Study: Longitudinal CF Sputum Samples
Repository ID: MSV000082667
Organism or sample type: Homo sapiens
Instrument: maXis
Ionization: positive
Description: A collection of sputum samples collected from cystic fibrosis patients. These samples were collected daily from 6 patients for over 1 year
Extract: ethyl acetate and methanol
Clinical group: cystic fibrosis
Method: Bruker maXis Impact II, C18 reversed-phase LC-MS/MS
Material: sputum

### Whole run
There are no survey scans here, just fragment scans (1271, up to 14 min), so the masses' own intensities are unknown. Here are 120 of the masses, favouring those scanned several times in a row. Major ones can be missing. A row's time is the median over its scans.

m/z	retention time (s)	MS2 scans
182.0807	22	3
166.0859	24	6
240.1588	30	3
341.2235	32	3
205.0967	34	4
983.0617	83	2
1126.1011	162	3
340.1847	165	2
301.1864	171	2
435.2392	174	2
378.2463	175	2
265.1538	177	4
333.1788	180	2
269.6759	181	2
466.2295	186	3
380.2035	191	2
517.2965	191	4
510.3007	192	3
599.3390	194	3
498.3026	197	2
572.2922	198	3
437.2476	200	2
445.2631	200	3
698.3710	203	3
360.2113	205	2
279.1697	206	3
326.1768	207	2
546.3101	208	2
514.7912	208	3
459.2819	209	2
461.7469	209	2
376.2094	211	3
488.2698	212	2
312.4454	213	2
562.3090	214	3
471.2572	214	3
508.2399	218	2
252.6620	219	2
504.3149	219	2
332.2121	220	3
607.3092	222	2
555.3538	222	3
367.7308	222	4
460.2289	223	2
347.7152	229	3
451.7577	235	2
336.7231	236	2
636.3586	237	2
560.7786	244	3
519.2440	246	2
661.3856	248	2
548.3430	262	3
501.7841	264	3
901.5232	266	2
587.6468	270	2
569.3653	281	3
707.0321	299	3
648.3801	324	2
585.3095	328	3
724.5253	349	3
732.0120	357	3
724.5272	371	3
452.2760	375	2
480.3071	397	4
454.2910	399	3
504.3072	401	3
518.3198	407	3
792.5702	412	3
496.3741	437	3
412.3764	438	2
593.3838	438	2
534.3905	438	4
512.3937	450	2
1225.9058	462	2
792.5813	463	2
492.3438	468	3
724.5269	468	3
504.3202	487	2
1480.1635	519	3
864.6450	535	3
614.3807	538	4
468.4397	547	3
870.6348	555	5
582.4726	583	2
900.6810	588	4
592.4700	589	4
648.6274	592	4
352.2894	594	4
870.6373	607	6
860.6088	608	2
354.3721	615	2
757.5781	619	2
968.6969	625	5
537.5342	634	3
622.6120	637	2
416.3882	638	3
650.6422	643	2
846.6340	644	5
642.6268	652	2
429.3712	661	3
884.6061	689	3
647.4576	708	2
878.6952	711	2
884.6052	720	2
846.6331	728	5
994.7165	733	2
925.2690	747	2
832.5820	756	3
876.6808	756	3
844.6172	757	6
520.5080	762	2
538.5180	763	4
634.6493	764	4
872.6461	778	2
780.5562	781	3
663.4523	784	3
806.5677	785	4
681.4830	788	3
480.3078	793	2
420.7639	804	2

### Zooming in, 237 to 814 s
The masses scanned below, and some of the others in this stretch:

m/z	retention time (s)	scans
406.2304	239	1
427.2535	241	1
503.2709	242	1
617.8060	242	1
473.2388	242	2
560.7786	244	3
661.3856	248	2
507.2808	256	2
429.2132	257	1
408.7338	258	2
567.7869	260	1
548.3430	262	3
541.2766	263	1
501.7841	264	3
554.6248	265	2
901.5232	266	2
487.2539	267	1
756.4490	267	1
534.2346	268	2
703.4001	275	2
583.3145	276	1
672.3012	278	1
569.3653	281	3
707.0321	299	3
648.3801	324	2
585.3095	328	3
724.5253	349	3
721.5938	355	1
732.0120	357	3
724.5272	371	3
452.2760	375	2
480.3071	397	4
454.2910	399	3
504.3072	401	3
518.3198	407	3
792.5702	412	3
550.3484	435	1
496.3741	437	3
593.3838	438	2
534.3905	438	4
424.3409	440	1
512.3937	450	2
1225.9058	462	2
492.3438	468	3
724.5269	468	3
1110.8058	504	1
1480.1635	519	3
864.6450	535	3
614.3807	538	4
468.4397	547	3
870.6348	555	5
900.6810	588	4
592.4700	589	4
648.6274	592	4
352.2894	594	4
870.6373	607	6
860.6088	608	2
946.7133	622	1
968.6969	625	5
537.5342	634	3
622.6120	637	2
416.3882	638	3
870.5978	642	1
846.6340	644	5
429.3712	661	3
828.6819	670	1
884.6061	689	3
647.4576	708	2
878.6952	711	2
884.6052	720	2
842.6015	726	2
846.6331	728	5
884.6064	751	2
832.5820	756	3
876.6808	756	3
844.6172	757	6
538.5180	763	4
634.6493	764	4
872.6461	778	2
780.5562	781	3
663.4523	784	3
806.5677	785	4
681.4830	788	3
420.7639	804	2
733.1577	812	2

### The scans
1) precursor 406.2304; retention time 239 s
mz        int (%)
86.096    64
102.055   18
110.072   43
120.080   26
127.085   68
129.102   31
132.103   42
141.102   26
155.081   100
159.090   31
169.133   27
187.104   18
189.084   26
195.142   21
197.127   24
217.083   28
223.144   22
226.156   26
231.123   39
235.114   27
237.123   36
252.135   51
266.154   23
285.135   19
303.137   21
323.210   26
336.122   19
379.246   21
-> By mass alone: 155.081 C7H11N2O2+, 141.102 C7H13N2O+, 129.102 C6H13N2O+, 120.080 C8H10N+, 86.096 C5H12N+. Often a marker: 120.080 (phenylalanine immonium), 86.096 (leucine or isoleucine immonium); isomers are possible.

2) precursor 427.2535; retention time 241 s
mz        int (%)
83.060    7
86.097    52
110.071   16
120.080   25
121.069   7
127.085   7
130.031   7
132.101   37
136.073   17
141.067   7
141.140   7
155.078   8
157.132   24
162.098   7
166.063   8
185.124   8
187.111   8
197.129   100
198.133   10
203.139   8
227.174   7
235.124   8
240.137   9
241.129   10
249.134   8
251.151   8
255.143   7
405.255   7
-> Tentative composition C20H35N4O6+. A better scan would help confirm this. Estimated probability 0.75.
Annotated peaks:
249.134 C12H17N4O2+
241.129 C10H17N4O3+
227.174 C12H23N2O2+
203.139 C9H19N2O3+
197.129 C10H17N2O2+
187.111 C13H15O+
132.101 C6H14NO2+
120.080 C8H10N+
110.071 C5H8N3+
86.097 C5H12N+
83.060 C4H7N2+

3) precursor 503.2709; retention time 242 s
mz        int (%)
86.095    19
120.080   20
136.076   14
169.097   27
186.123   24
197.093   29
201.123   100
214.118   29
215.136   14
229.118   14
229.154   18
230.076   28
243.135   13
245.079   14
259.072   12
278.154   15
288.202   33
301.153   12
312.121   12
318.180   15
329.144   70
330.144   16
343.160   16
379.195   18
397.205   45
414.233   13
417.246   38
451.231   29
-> Tentative composition C22H39N4O9+. The call may need more than this one scan. Estimated probability 0.62.
Annotated peaks:
451.231 C22H33N3O7+•
379.195 C17H31O9+
343.160 C14H23N4O6+
329.144 C13H21N4O6+
312.121 C15H20O7+•
278.154 C19H20NO+
259.072 C13H11N2O4+
245.079 C12H11N3O3+•
243.135 C14H17N3O+•
230.076 C8H12N3O5+
229.154 C11H21N2O3+
229.118 C10H17N2O4+
214.118 C9H16N3O3+
201.123 C9H17N2O3+
186.123 C8H16N3O2+
169.097 C8H13N2O2+
136.076 C8H10NO+
120.080 C8H10N+
86.095 C5H12N+

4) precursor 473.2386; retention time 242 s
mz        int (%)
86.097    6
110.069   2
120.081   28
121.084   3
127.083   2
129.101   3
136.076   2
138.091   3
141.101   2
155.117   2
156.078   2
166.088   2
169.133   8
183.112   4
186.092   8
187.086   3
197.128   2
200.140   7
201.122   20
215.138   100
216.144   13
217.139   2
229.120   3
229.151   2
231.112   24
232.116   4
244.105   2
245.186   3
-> Ion formula C24H33N4O6+; adduct and structure open.

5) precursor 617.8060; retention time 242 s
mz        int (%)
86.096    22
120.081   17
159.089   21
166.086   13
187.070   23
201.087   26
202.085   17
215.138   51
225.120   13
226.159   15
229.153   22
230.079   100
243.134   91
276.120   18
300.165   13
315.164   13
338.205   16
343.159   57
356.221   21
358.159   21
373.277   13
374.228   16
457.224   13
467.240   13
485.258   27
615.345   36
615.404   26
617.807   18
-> By mass alone: 166.086 C9H12NO2+, 120.081 C8H10N+, 86.096 C5H12N+. Often a marker: 120.081 (phenylalanine immonium), 86.096 (leucine or isoleucine immonium); isomers are possible.

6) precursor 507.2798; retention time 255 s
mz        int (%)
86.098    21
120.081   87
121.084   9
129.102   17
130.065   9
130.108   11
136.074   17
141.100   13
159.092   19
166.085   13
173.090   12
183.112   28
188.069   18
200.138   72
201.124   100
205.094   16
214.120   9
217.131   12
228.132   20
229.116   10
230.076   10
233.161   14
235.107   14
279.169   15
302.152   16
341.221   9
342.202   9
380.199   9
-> Likely formula C25H38N4O7 ([M+H]+, ion C25H39N4O7+). Estimated probability 0.97.
Annotated peaks:
342.202 C16H28N3O5+
341.221 C21H29N2O2+
302.152 C18H22O4+•
279.169 C15H23N2O3+
235.107 C12H15N2O3+
233.161 C9H21N4O3+
230.076 C8H12N3O5+
201.124 C9H17N2O3+
200.138 C9H18N3O2+
188.069 C11H10NO2+
183.112 C9H15N2O2+
166.085 C7H10N4O+•
159.092 C10H11N2+
136.074 C6H8N4+•
130.065 C9H8N+
129.102 C6H13N2O+
120.081 C8H10N+

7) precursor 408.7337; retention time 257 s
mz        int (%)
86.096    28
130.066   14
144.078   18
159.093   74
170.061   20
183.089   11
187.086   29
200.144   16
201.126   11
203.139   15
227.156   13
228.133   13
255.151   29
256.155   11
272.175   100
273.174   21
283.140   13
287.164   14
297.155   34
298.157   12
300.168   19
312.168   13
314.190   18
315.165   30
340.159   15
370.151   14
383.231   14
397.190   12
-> By mass alone: 86.096 C5H12N+. Often a marker: 86.096 (leucine or isoleucine immonium); isomers are possible.

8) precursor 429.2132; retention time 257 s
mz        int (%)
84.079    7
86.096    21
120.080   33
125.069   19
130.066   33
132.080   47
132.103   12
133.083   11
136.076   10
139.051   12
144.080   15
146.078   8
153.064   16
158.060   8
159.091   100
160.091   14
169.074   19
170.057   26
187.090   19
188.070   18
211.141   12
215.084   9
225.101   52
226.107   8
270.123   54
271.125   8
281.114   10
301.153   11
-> Tentative composition C22H29N4O5+. A better scan would help confirm this. Estimated probability 0.78.
Annotated peaks:
301.153 C17H21N2O3+
281.114 C13H17N2O5+
270.123 C15H16N3O2+
225.101 C14H13N2O+
215.084 C17H11+
188.070 C11H10NO2+
170.057 C8H10O4+•
169.074 C8H11NO3+•
159.091 C10H11N2+
158.060 C10H8NO+
144.080 C10H10N+
136.076 C8H10NO+
132.080 C9H10N+
130.066 C9H8N+
120.080 C8H10N+
86.096 C5H12N+

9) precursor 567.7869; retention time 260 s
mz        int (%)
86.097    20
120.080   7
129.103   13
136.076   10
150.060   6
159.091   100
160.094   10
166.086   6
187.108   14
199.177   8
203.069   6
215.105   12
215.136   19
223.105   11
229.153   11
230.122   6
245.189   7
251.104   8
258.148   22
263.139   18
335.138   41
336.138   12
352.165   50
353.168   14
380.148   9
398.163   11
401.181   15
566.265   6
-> By mass alone: 159.091 C10H11N2+, 136.076 C8H10NO+, 86.097 C5H12N+. Often a marker: 159.091 (tryptophan immonium), 86.097 (leucine or isoleucine immonium); isomers are possible.

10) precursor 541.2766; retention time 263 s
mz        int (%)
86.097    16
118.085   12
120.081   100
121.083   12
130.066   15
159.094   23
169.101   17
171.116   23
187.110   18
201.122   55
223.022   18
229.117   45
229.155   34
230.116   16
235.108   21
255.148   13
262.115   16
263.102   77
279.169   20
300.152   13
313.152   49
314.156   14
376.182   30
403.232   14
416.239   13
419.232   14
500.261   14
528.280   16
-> By mass alone: 169.101 C13H13+.

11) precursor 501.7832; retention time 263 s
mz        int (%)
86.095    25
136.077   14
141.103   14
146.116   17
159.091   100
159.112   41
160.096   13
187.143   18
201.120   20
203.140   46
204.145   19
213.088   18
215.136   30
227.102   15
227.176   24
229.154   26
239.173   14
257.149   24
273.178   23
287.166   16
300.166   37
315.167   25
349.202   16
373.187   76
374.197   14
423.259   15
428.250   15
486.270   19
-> By mass alone: 159.091 C10H11N2+, 141.103 C7H13N2O+. Often a marker: 159.091 (tryptophan immonium); isomers are possible.

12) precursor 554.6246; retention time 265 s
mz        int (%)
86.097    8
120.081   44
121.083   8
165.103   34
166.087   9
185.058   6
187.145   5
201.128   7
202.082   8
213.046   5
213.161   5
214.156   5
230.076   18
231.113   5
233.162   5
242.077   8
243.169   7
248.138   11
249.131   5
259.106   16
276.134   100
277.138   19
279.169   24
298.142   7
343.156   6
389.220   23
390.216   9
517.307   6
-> By mass alone: 166.087 C9H12NO2+, 165.103 C9H13N2O+.

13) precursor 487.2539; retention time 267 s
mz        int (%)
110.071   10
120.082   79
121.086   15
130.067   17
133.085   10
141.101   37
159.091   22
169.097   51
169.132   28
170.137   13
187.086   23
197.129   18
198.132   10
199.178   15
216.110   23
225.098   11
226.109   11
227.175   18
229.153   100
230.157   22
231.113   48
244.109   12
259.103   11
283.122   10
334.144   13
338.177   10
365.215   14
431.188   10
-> Tentative composition C25H35N4O6+.

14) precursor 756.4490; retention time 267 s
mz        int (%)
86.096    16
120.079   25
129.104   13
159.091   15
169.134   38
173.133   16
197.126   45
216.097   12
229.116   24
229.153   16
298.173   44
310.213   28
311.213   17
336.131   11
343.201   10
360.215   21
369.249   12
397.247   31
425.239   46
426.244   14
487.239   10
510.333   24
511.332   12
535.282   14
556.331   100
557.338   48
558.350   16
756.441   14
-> By mass alone: 159.091 C10H11N2+, 86.096 C5H12N+. Often a marker: 159.091 (tryptophan immonium), 86.096 (leucine or isoleucine immonium); isomers are possible.

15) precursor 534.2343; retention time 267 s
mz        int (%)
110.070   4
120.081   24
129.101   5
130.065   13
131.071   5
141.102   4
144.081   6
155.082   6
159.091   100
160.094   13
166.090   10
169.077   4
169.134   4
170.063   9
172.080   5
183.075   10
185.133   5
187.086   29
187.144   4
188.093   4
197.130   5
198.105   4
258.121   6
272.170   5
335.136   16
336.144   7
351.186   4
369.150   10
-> Likely formula C28H31N5O6 ([M+H]+, ion C28H32N5O6+). Estimated probability 0.91.
Structure candidates for C28H31N5O6 [M+H]+, most likely first:
CC(NC(=O)C1CCC(=O)N1)C(=O)NC(Cc1c[nH]c2ccccc12)C(=O)NC(Cc1ccccc1)C(=O)O (in silico) (17%)
not listed (83%)
Annotated peaks:
187.144 C9H19N2O2+
187.086 C11H11N2O+
185.133 C14H17+
169.134 C9H17N2O+
159.091 C10H11N2+
155.082 C7H11N2O2+
144.081 C10H10N+
141.102 C7H13N2O+
130.065 C9H8N+
120.081 C8H10N+
110.070 C5H8N3+

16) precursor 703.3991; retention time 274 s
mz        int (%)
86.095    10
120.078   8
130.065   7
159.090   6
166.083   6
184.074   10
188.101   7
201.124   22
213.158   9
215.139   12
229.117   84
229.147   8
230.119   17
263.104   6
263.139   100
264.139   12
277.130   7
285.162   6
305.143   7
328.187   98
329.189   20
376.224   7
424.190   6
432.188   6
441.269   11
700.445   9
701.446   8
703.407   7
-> Likely formula C35H54N6O9 ([M+H]+, ion C35H55N6O9+). Estimated probability 0.94.
Annotated peaks:
703.407 C35H55N6O9+ (precursor)
441.269 C21H37N4O6+
285.162 C22H21+
263.139 C14H19N2O3+
263.104 C14H11N6+
229.117 C10H17N2O4+
215.139 C10H19N2O3+
130.065 C9H8N+

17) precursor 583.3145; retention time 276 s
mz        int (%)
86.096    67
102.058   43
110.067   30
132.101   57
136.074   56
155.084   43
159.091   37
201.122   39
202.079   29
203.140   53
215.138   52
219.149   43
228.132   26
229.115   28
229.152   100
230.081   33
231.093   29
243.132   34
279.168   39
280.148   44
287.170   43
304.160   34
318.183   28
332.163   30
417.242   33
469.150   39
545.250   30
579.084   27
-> By mass alone: 159.091 C10H11N2+, 86.096 C5H12N+. Often a marker: 159.091 (tryptophan immonium), 86.096 (leucine or isoleucine immonium); isomers are possible.

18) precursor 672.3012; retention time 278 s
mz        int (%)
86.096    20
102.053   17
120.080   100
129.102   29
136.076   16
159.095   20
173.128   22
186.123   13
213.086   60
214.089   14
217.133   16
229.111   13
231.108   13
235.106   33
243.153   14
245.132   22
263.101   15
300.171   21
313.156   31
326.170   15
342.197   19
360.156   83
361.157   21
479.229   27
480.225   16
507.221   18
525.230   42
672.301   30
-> Tentative composition C36H42N5O8+. Estimated probability 0.53.
Annotated peaks:
672.301 C36H42N5O8+ (precursor)
480.225 C27H32N2O6+•
342.197 C11H28N5O7+
326.170 C15H24N3O5+
313.156 C21H19N3+•
300.171 C17H22N3O2+
263.101 C13H15N2O4+
245.132 C19H17+
235.106 C10H13N5O2+•
231.108 C8H15N4O4+
217.133 C13H17N2O+
213.086 C9H13N2O4+
186.123 C8H16N3O2+
173.128 C8H17N2O2+
136.076 C8H10NO+
129.102 C6H13N2O+
120.080 C8H10N+
86.096 C5H12N+

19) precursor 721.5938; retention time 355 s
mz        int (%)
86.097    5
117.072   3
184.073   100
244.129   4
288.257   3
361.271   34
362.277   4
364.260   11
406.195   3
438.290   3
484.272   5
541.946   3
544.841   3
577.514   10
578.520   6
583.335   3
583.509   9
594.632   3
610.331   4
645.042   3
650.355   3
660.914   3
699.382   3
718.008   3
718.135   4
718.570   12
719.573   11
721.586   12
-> Tentative composition C40H83NO7P+. The selected precursor is its M+1 isotope peak. Estimated probability 0.51.

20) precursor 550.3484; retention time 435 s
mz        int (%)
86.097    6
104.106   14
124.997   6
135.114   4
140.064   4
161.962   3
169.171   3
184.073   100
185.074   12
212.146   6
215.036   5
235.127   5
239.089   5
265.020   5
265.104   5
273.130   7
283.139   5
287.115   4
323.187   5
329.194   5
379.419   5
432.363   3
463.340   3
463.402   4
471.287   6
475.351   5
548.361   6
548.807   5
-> Likely formula C27H52NO8P ([M+H]+, ion C27H53NO8P+). Estimated probability 0.92.
Annotated peaks:
471.287 C25H44O6P+
184.073 C5H15NO4P+
104.106 C5H14NO+
86.097 C5H12N+

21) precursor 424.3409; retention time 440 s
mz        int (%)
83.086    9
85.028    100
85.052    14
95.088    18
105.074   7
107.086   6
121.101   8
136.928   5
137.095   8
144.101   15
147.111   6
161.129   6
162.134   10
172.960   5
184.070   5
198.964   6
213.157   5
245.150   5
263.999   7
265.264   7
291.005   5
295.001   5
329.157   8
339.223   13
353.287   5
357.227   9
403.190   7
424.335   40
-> Ion formula C25H46NO4+; adduct and structure open. Estimated probability 0.99.
Annotated peaks:
144.101 C7H14NO2+
137.095 C9H13O+
121.101 C9H13+
107.086 C8H11+
85.028 C4H5O2+
83.086 C6H11+

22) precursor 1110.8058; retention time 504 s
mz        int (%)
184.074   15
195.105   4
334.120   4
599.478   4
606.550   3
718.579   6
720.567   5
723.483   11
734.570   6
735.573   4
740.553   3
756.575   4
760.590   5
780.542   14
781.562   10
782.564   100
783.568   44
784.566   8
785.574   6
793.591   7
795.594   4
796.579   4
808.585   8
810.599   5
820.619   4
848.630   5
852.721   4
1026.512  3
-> Tentative composition C66H113NO10P+.

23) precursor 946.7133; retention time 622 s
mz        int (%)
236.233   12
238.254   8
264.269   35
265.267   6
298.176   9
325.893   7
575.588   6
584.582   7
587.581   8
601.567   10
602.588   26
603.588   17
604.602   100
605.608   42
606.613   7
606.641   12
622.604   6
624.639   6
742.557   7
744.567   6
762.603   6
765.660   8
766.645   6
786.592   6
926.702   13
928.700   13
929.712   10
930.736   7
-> A weak lead: Hex2Cer 40:1;O2, C52H99NO13, [M+H]+. Estimated probability 0.58.
Annotated peaks:
786.592 C40H84NO13+
765.660 C47H89O7+
604.602 C40H78NO2+
602.588 C40H76NO2+
264.269 C18H34N+

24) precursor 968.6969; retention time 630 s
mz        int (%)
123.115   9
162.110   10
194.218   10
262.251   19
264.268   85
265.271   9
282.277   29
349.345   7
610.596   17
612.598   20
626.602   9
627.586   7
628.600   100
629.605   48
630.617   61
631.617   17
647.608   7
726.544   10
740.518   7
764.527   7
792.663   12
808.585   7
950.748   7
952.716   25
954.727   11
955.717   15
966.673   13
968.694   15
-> Elutes with scan 23, and together they fit one molecule, C52H99NO13, as [M+H]+ there and [M+Na]+ here. A weak lead: Hex2Cer 40:1;O2, C52H99NO13, [M+Na]+. Estimated probability 0.64.
Annotated peaks:
968.694 C52H99NNaO13+ (precursor)
764.527 C41H75NNaO10+
647.608 C44H80NaO+
630.617 C42H80NO2+
349.345 C24H45O+
264.268 C18H34N+
262.251 C16H33NNa+

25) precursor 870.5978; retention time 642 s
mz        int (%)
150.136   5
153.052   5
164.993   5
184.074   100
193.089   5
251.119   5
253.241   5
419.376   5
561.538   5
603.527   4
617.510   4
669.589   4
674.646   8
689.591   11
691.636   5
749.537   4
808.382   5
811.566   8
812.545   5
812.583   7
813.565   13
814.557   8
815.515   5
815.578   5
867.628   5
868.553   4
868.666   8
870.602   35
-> Tentative composition C51H85NO8P+. Estimated probability 0.68.
Annotated peaks:
870.602 C51H85NO8P+ (precursor)
813.565 C48H80NO7P+•
691.636 C48H83O2+
184.074 C5H15NO4P+

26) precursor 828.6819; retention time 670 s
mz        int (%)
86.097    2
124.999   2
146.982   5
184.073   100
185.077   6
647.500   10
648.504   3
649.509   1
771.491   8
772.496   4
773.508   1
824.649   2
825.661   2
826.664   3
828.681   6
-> Likely formula C48H94NO7P ([M+H]+, ion C48H95NO7P+). Estimated probability 0.92. Likely class: Glycerophospholipids.
Annotated peaks:
828.681 C48H95NO7P+ (precursor)
647.500 C36H72O7P+
184.073 C5H15NO4P+

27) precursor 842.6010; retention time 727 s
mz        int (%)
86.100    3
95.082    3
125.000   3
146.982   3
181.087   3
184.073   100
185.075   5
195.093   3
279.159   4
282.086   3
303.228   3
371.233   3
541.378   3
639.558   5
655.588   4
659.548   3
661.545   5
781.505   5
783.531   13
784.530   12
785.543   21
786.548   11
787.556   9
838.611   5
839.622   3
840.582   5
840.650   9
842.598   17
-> Ion formula C48H86NNaO7P+; adduct and structure open. Estimated probability 0.92. Likely class: Glycerophospholipids. This ion alone may not settle the call.
Annotated peaks:
842.598 C48H86NNaO7P+ (precursor)
785.543 C45H79NaO7P+
783.531 C45H77NaO7P+

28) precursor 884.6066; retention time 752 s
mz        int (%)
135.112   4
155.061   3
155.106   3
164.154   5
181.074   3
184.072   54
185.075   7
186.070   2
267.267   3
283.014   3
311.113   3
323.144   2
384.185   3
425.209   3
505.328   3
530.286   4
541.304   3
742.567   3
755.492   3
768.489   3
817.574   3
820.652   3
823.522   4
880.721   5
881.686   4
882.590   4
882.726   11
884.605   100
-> By mass alone: 155.061 C10H7N2+, 135.112 C5H15N2O2+.

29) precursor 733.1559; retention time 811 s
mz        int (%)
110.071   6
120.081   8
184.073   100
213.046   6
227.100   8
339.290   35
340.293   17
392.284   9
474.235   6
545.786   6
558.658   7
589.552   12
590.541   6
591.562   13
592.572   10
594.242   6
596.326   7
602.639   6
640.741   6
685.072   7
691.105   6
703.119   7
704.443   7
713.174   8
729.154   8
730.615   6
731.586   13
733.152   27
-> By mass alone: 120.081 C8H10N+, 110.071 C5H8N3+.

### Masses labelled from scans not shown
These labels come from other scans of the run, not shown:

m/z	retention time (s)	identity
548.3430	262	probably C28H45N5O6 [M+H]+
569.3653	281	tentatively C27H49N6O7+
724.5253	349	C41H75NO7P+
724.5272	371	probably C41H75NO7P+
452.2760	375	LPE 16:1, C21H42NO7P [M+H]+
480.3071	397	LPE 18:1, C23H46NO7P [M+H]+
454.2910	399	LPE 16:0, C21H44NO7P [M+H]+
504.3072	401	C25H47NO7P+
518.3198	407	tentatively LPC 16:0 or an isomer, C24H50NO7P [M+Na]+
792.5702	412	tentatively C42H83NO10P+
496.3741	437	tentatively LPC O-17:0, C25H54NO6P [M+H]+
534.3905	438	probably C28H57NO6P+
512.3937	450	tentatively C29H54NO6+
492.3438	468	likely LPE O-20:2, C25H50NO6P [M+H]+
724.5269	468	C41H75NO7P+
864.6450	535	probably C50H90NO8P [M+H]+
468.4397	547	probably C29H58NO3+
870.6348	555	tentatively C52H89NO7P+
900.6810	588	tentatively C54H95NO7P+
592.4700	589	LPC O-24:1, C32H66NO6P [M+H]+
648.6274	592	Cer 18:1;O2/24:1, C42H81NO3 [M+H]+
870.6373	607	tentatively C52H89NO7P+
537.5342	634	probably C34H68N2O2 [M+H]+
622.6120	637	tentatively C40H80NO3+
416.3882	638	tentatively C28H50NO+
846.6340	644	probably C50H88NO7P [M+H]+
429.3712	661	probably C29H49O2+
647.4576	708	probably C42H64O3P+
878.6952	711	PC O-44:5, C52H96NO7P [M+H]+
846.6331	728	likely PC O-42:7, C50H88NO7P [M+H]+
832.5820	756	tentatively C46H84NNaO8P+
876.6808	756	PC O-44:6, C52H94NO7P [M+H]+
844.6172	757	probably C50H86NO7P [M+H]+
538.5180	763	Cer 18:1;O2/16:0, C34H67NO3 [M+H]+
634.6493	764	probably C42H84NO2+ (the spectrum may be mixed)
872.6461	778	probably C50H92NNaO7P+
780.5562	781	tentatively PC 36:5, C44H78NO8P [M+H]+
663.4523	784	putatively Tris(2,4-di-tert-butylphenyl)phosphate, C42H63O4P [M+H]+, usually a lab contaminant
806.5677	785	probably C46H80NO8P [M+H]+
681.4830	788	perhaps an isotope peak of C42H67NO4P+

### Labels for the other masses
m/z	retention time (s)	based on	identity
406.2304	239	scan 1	unassigned
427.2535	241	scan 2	tentatively C20H35N4O6+
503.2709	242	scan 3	tentatively C22H39N4O9+
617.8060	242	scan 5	unassigned
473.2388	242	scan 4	probably C24H33N4O6+
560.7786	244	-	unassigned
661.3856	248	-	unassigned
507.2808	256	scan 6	probably C25H38N4O7 [M+H]+
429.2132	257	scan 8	tentatively C22H29N4O5+
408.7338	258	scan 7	unassigned
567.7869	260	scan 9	unassigned
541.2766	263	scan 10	unassigned
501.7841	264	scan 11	unassigned
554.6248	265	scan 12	unassigned
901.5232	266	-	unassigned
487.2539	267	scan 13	tentatively C25H35N4O6+
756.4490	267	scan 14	unassigned
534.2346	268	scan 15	probably C28H31N5O6 [M+H]+
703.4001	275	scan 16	probably C35H54N6O9 [M+H]+
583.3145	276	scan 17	unassigned
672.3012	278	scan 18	tentatively C36H42N5O8+
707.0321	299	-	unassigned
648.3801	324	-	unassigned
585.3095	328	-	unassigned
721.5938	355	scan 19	perhaps an isotope peak of C40H83NO7P+
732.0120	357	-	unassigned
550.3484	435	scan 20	probably C27H52NO8P [M+H]+
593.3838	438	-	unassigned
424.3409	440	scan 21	C25H46NO4+
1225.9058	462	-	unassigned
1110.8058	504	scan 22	tentatively C66H113NO10P+
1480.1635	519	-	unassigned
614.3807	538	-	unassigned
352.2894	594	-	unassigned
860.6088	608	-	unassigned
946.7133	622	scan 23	tentatively Hex2Cer 40:1;O2, C52H99NO13 [M+H]+
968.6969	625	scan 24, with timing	probably [M+Na]+ of the molecule that gives 946.7133 (tentatively Hex2Cer 40:1;O2)
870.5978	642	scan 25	tentatively C51H85NO8P+
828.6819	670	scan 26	probably C48H94NO7P [M+H]+
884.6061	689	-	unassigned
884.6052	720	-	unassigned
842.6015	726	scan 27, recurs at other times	probably C48H86NNaO7P+ (perhaps background, or a peak's tail)
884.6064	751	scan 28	unassigned
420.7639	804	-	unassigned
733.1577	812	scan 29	unassigned

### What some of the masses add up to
- At 622 s, 2 masses probably come from one molecule, tentatively Hex2Cer 40:1;O2 (C52H99NO13): 946.7133 [M+H]+ and 968.6969 [M+Na]+.